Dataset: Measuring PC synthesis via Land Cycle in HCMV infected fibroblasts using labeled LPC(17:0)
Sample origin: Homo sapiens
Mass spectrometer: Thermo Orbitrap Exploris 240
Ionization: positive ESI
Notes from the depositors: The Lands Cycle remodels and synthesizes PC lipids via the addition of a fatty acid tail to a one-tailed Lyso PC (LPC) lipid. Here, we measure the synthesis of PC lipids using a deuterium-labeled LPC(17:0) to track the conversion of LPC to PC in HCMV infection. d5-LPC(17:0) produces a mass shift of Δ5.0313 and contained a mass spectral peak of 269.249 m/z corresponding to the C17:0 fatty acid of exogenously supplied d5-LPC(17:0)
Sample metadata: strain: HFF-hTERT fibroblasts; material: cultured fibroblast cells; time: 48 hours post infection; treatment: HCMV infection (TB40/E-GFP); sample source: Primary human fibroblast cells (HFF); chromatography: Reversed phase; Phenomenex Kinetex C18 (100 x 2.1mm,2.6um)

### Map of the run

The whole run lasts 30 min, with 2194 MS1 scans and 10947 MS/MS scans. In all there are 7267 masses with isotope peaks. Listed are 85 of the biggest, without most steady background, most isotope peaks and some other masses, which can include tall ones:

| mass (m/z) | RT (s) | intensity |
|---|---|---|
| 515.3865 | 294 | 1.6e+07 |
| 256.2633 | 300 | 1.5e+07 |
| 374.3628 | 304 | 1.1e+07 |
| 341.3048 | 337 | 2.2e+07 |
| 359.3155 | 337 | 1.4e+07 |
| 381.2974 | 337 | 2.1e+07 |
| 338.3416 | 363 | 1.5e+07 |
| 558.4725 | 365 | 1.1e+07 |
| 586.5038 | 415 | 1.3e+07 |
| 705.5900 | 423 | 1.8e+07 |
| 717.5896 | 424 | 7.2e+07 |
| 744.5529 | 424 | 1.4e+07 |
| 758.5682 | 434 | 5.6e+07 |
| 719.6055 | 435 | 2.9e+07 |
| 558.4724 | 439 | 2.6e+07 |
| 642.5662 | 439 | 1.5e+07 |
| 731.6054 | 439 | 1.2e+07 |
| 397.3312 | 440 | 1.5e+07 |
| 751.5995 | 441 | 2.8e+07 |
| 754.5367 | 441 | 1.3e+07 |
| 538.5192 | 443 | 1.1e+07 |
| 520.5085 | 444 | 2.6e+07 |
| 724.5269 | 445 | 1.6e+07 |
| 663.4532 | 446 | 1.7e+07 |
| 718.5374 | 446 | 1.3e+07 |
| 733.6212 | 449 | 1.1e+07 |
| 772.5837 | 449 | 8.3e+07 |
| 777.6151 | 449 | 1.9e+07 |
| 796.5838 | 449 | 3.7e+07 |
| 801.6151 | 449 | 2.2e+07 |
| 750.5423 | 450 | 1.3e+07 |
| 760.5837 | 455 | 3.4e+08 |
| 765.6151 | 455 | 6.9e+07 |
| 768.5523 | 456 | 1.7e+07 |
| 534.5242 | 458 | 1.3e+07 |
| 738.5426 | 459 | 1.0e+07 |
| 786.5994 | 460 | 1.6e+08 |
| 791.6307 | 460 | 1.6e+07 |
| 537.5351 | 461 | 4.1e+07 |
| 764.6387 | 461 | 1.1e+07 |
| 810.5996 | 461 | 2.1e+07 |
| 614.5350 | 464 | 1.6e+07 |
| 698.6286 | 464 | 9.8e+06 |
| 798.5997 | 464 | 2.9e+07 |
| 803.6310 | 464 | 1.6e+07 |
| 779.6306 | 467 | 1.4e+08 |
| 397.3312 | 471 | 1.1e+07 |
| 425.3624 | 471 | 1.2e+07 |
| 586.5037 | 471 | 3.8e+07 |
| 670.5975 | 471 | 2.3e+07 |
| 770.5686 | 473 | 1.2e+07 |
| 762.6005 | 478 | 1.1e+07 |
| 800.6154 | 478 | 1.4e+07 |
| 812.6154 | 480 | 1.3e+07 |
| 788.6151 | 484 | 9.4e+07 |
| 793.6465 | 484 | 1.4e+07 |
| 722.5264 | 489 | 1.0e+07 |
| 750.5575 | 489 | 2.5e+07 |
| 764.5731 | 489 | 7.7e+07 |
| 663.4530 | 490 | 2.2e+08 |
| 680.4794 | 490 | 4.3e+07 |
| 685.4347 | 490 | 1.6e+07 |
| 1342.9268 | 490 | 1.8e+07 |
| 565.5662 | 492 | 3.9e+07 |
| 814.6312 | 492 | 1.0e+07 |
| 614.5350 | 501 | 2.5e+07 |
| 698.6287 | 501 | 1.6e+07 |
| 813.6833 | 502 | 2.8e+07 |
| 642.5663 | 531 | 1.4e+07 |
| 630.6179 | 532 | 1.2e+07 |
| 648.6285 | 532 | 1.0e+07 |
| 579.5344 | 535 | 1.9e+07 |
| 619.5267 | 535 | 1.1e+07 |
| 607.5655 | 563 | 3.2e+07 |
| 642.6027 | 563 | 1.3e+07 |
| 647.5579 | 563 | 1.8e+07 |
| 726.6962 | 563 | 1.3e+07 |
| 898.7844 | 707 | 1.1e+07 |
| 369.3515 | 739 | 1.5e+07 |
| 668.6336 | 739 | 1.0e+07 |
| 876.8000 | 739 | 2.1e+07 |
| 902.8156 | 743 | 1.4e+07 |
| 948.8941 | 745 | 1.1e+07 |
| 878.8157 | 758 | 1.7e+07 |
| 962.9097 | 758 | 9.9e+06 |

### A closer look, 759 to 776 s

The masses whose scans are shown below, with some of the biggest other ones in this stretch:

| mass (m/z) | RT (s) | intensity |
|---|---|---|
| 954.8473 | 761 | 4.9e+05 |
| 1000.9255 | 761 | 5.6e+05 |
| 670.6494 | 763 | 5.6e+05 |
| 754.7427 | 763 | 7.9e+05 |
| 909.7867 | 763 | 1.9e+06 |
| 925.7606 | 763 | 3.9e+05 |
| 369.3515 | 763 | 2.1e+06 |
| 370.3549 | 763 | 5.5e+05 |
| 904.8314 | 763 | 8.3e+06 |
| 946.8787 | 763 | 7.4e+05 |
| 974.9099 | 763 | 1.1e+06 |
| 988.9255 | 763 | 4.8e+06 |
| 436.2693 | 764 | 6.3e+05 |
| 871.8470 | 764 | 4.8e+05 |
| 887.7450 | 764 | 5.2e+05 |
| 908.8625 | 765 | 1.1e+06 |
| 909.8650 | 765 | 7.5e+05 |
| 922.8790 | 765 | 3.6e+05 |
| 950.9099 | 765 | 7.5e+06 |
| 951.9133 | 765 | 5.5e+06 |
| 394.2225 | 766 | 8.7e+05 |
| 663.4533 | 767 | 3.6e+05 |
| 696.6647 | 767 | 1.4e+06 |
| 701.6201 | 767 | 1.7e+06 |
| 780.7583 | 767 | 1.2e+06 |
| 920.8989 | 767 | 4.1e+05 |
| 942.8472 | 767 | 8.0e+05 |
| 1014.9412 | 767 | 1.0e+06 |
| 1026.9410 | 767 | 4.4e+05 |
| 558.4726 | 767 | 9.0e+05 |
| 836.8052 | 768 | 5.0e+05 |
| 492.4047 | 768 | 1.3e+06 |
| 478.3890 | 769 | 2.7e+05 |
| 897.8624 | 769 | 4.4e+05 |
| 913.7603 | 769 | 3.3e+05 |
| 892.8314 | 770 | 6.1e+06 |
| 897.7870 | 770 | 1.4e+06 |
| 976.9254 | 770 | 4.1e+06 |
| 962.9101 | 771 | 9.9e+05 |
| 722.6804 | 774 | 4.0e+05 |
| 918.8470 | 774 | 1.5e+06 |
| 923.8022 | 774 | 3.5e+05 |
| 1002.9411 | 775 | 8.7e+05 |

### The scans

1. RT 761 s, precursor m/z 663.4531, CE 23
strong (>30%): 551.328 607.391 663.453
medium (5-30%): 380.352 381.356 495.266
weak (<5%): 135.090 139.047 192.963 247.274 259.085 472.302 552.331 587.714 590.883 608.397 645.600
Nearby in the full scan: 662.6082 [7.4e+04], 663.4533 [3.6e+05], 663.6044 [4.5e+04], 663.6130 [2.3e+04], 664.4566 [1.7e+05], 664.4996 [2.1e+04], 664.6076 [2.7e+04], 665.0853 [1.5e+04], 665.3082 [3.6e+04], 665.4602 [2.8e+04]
[M+H]+ of C42H63O4P, probably Tris(2,4-di-tert-butylphenyl)phosphate, CC(C)(C)c1ccc(OP(=O)(Oc2ccc(C(C)(C)C)cc2C(C)(C)C)Oc2ccc(C(C)(C)C)cc2C(C)(C)C)c(C(C)(C)C)c1. Class: Organic phosphoric acids and derivatives.
Structure candidates for C42H63O4P [M+H]+, most likely first:
- Tris(2,4-di-tert-butylphenyl)phosphate, CC(C)(C)c1ccc(OP(=O)(Oc2ccc(C(C)(C)C)cc2C(C)(C)C)Oc2ccc(C(C)(C)C)cc2C(C)(C)C)c(C(C)(C)C)c1, p=78%
- other, p=22%
Annotated peaks:
- 495.266 C30H40O4P+ loss of C12H24
- 551.328 C34H48O4P+ loss of C8H16
- 607.391 C38H56O4P+ loss of C4H8
- 663.453 precursor

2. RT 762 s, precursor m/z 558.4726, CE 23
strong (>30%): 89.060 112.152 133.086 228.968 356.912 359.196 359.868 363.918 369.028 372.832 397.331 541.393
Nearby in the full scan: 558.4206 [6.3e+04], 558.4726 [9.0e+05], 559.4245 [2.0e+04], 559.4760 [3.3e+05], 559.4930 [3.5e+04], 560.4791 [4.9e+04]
The ion is C32H64NO6+. A better scan would help confirm this. Some main peaks are unassigned, so the spectrum may be mixed.

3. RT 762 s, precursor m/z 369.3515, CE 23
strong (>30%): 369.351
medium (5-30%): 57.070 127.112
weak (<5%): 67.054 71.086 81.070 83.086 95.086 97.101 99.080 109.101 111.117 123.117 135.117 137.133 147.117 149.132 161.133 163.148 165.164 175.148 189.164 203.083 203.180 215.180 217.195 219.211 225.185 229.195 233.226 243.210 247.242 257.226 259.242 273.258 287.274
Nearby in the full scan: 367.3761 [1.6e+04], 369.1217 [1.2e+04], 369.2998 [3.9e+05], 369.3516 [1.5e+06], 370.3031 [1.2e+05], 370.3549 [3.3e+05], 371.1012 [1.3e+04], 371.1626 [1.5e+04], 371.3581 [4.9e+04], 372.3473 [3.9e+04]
The ion is C27H45+.
Annotated peaks:
- 57.070 C4H9+
- 67.054 C5H7+
- 71.086 C5H11+
- 81.070 C6H9+
- 83.086 C6H11+
- 95.086 C7H11+
- 97.101 C7H13+
- 109.101 C8H13+
- 111.117 C8H15+
- 123.117 C9H15+
- 135.117 C10H15+
- 137.133 C10H17+
- 147.117 C11H15+
- 149.132 C11H17+
- 161.133 C12H17+
- 163.148 C12H19+
- 165.164 C12H21+
- 175.148 C13H19+ loss of C14H26
- 189.164 C14H21+ loss of C13H24
- 203.180 C15H23+ loss of C12H22
- 215.180 C16H23+ loss of C11H22
- 217.195 C16H25+ loss of C11H20
- 219.211 C16H27+ loss of C11H18
- 229.195 C17H25+ loss of C10H20
- 233.226 C17H29+ loss of C10H16
- 243.210 C18H27+ loss of C9H18
- 247.242 C18H31+ loss of C9H14
- 257.226 C19H29+ loss of C8H16
- 259.242 C19H31+ loss of C8H14
- 273.258 C20H33+ loss of C7H12
- 287.274 C21H35+ loss of C6H10
- 369.351 precursor

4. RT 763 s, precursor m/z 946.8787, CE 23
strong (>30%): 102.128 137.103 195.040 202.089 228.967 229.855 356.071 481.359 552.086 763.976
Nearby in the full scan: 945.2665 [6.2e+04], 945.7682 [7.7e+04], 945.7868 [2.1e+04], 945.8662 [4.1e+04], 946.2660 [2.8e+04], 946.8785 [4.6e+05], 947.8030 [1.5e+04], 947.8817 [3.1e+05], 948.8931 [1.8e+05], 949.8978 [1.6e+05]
Ion formula probably C60H116NO6+. Some main peaks are unassigned, so the spectrum may be mixed.

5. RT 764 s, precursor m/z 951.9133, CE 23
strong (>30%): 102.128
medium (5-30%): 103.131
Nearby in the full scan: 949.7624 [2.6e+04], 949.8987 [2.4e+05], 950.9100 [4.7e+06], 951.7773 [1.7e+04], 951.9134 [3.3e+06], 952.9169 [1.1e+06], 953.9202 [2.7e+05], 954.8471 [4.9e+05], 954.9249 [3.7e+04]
Ion formula probably C60H120NO6+. What was isolated is the M+1 isotope of that ion.

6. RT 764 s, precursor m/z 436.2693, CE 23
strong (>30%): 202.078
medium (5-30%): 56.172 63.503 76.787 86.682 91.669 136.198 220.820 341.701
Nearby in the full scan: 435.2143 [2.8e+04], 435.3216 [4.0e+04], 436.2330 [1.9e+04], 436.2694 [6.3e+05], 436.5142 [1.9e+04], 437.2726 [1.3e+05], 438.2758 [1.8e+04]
Ion formula probably C24H38NO6+. Some main peaks are unassigned, so the spectrum may be mixed.

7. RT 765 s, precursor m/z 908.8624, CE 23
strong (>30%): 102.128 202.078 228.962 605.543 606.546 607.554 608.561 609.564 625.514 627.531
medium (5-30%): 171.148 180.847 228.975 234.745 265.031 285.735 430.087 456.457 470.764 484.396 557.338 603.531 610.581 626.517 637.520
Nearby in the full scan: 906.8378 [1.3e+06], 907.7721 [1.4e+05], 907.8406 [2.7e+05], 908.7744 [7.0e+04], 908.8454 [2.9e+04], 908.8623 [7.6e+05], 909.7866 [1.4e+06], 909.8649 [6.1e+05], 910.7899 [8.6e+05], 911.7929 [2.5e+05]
The ion is C57H114NO6+.

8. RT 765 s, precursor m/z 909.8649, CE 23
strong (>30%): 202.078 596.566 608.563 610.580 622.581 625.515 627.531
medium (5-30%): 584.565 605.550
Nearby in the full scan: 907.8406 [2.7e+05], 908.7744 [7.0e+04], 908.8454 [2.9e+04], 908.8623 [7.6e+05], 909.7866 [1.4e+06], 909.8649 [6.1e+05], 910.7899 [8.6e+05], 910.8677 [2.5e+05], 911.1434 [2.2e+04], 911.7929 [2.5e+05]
The ion is C57H114NO6+. What was isolated is the M+1 isotope of that ion. The spectrum may be mixed.

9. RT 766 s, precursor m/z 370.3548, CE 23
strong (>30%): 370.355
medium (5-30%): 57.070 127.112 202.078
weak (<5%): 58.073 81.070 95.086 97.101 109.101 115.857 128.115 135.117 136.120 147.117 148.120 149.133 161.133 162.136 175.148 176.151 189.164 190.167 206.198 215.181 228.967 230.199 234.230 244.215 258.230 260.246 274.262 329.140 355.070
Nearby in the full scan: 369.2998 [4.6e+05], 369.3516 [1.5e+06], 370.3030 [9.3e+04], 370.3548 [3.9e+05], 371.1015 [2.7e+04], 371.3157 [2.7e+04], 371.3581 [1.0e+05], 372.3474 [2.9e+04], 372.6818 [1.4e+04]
The ion is C27H45+. What was isolated is the M+1 isotope of that ion.

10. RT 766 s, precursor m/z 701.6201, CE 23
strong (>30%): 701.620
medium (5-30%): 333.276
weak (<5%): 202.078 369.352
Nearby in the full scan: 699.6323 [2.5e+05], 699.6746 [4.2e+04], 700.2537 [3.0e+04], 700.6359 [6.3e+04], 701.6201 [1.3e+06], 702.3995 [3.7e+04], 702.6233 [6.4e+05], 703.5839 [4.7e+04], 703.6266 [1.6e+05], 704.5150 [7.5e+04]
A weak lead: CE 20:1, C47H82O2, [M+Na]+. Another ion of the same compound would help confirm this.
Annotated peaks:
- 333.276 C20H38NaO2+
- 369.352 C27H45+
- 701.620 precursor

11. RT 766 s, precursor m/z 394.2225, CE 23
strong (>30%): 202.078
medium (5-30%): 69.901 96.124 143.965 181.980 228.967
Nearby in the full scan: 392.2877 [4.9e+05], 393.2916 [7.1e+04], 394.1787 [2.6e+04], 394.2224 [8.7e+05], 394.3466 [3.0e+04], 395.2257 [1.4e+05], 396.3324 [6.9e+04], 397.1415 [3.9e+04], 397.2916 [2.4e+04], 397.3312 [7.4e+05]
Ion formula probably C21H32NO6+. A better scan would help confirm this.
Structure candidates for C21H28O6 [M+NH4]+, most likely first:
- Bisphenol A bis(2,3-dihydroxypropyl) ether, CC(C)(c1ccc(OCC(O)CO)cc1)c1ccc(OCC(O)CO)cc1, p=14%
- other, p=86%
Annotated peaks:
- 202.078 C16H10+•

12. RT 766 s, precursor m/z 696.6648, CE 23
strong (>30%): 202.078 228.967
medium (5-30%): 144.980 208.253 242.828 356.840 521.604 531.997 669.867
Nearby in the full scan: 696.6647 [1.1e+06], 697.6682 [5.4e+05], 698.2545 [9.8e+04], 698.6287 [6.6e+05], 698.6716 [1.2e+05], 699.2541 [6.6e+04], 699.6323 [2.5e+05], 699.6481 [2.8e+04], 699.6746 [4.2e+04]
Comes out with scan 10, and the two masses fit one molecule, C47H82O2, as [M+Na]+ there and [M+NH4]+ here. That would make the ion C47H86NO2+.

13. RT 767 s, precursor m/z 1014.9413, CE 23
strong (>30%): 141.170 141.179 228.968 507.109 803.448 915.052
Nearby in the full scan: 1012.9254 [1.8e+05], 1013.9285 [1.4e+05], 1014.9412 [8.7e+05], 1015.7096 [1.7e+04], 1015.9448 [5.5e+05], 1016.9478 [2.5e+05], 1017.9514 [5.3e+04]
Ion formula probably C65H124NO6+. Some main peaks are unassigned, so the spectrum may be mixed.

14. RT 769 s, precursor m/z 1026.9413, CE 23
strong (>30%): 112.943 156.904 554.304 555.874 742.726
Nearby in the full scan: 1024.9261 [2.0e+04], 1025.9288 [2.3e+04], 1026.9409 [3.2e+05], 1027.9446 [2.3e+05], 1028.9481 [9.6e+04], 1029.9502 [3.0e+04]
Ion formula probably C66H124NO6+. Some main peaks are unassigned, so the spectrum may be mixed.

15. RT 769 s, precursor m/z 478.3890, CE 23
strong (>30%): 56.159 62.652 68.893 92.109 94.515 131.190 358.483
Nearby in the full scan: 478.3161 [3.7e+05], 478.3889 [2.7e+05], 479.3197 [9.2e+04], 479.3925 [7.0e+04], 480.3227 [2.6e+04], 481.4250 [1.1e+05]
Ion formula probably C29H52NO4+. A better scan would help confirm this. Some main peaks are unassigned, so the spectrum may be mixed. The spectrum may be mixed.

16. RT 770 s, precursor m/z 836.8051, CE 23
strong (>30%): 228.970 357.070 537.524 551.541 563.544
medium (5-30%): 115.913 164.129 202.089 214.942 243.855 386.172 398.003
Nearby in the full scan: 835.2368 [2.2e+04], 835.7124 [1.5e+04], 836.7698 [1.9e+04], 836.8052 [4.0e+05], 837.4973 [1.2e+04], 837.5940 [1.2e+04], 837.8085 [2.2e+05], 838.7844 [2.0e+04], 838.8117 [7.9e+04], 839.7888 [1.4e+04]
Ion formula probably C53H106NO5+.

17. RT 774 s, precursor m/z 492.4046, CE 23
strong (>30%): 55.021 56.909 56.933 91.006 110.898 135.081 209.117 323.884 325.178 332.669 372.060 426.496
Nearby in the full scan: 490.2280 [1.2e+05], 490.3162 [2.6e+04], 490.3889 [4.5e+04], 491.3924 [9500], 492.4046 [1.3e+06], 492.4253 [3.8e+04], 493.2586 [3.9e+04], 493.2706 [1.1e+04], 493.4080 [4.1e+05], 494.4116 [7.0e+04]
Ion formula probably C30H54NO4+. Some main peaks are unassigned, so the spectrum may be mixed.

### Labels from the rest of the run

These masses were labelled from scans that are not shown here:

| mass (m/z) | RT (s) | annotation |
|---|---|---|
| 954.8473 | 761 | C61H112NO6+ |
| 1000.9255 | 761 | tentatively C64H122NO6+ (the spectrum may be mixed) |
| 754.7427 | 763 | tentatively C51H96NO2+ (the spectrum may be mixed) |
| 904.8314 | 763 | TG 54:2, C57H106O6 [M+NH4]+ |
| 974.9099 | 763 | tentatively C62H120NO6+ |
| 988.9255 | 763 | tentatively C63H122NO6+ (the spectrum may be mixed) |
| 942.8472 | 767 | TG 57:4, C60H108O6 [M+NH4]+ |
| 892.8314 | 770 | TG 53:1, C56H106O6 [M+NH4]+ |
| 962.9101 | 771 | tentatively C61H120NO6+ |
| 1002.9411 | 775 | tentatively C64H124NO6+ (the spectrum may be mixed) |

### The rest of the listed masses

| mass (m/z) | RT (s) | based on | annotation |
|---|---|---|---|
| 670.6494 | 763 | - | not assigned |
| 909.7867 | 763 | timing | probably [M+Na]+ of the molecule that gives 904.8314 (TG 54:2) |
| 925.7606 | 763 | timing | probably [M+K]+ of the molecule that gives 904.8314 (TG 54:2) |
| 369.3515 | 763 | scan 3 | C27H45+ |
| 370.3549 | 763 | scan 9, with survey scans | probably an isotope peak of 369.3515 |
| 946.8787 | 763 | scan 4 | tentatively C60H116NO6+ (the spectrum may be mixed) |
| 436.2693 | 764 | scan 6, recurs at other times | tentatively C24H38NO6+ (the spectrum may be mixed) (perhaps background, or a peak's tail) |
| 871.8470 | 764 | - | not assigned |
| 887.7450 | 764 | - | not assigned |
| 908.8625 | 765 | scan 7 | probably C57H114NO6+ |
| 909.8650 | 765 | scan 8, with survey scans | probably an isotope peak of 908.8625 |
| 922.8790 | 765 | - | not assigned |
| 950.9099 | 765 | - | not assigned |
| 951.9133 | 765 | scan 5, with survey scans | probably an isotope peak of 950.9099 |
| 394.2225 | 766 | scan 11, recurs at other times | tentatively C21H32NO6+ (perhaps background, or a peak's tail) |
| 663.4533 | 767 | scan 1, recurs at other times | likely Tris(2,4-di-tert-butylphenyl)phosphate, C42H63O4P [M+H]+, usually a lab contaminant (perhaps background, or a peak's tail) |
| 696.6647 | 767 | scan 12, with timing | probably [M+NH4]+ of the molecule that gives 701.6201 (tentatively CE 20:1) |
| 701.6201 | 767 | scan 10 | tentatively CE 20:1, C47H82O2 [M+Na]+ |
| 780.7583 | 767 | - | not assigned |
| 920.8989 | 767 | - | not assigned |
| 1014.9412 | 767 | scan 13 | tentatively C65H124NO6+ (the spectrum may be mixed) |
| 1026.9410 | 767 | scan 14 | tentatively C66H124NO6+ (the spectrum may be mixed) |
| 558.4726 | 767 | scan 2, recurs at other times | probably C32H64NO6+ (the spectrum may be mixed) (perhaps background, or a peak's tail) |
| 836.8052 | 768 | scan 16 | tentatively C53H106NO5+ |
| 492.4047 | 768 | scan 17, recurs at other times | tentatively C30H54NO4+ (the spectrum may be mixed) (perhaps background, or a peak's tail) |
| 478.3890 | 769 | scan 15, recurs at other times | tentatively C29H52NO4+ (the spectrum may be mixed) (perhaps background, or a peak's tail) |
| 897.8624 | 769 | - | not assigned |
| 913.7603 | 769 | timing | probably [M+K]+ of the molecule that gives 892.8314 (TG 53:1) |
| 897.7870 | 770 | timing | probably [M+Na]+ of the molecule that gives 892.8314 (TG 53:1) |
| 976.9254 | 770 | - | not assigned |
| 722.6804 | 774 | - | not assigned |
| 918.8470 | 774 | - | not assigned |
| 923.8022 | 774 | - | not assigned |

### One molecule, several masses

- At 763 s, 3 masses probably come from one molecule, TG 54:2 (C57H106O6): 904.8314 [M+NH4]+, 909.7867 [M+Na]+ and 925.7606 [M+K]+.
- At 767 s, 2 masses probably come from one molecule, tentatively CE 20:1 (C47H82O2): 701.6201 [M+Na]+ and 696.6647 [M+NH4]+.
- At 770 s, 3 masses probably come from one molecule, TG 53:1 (C56H106O6): 892.8314 [M+NH4]+, 897.7870 [M+Na]+ and 913.7603 [M+K]+.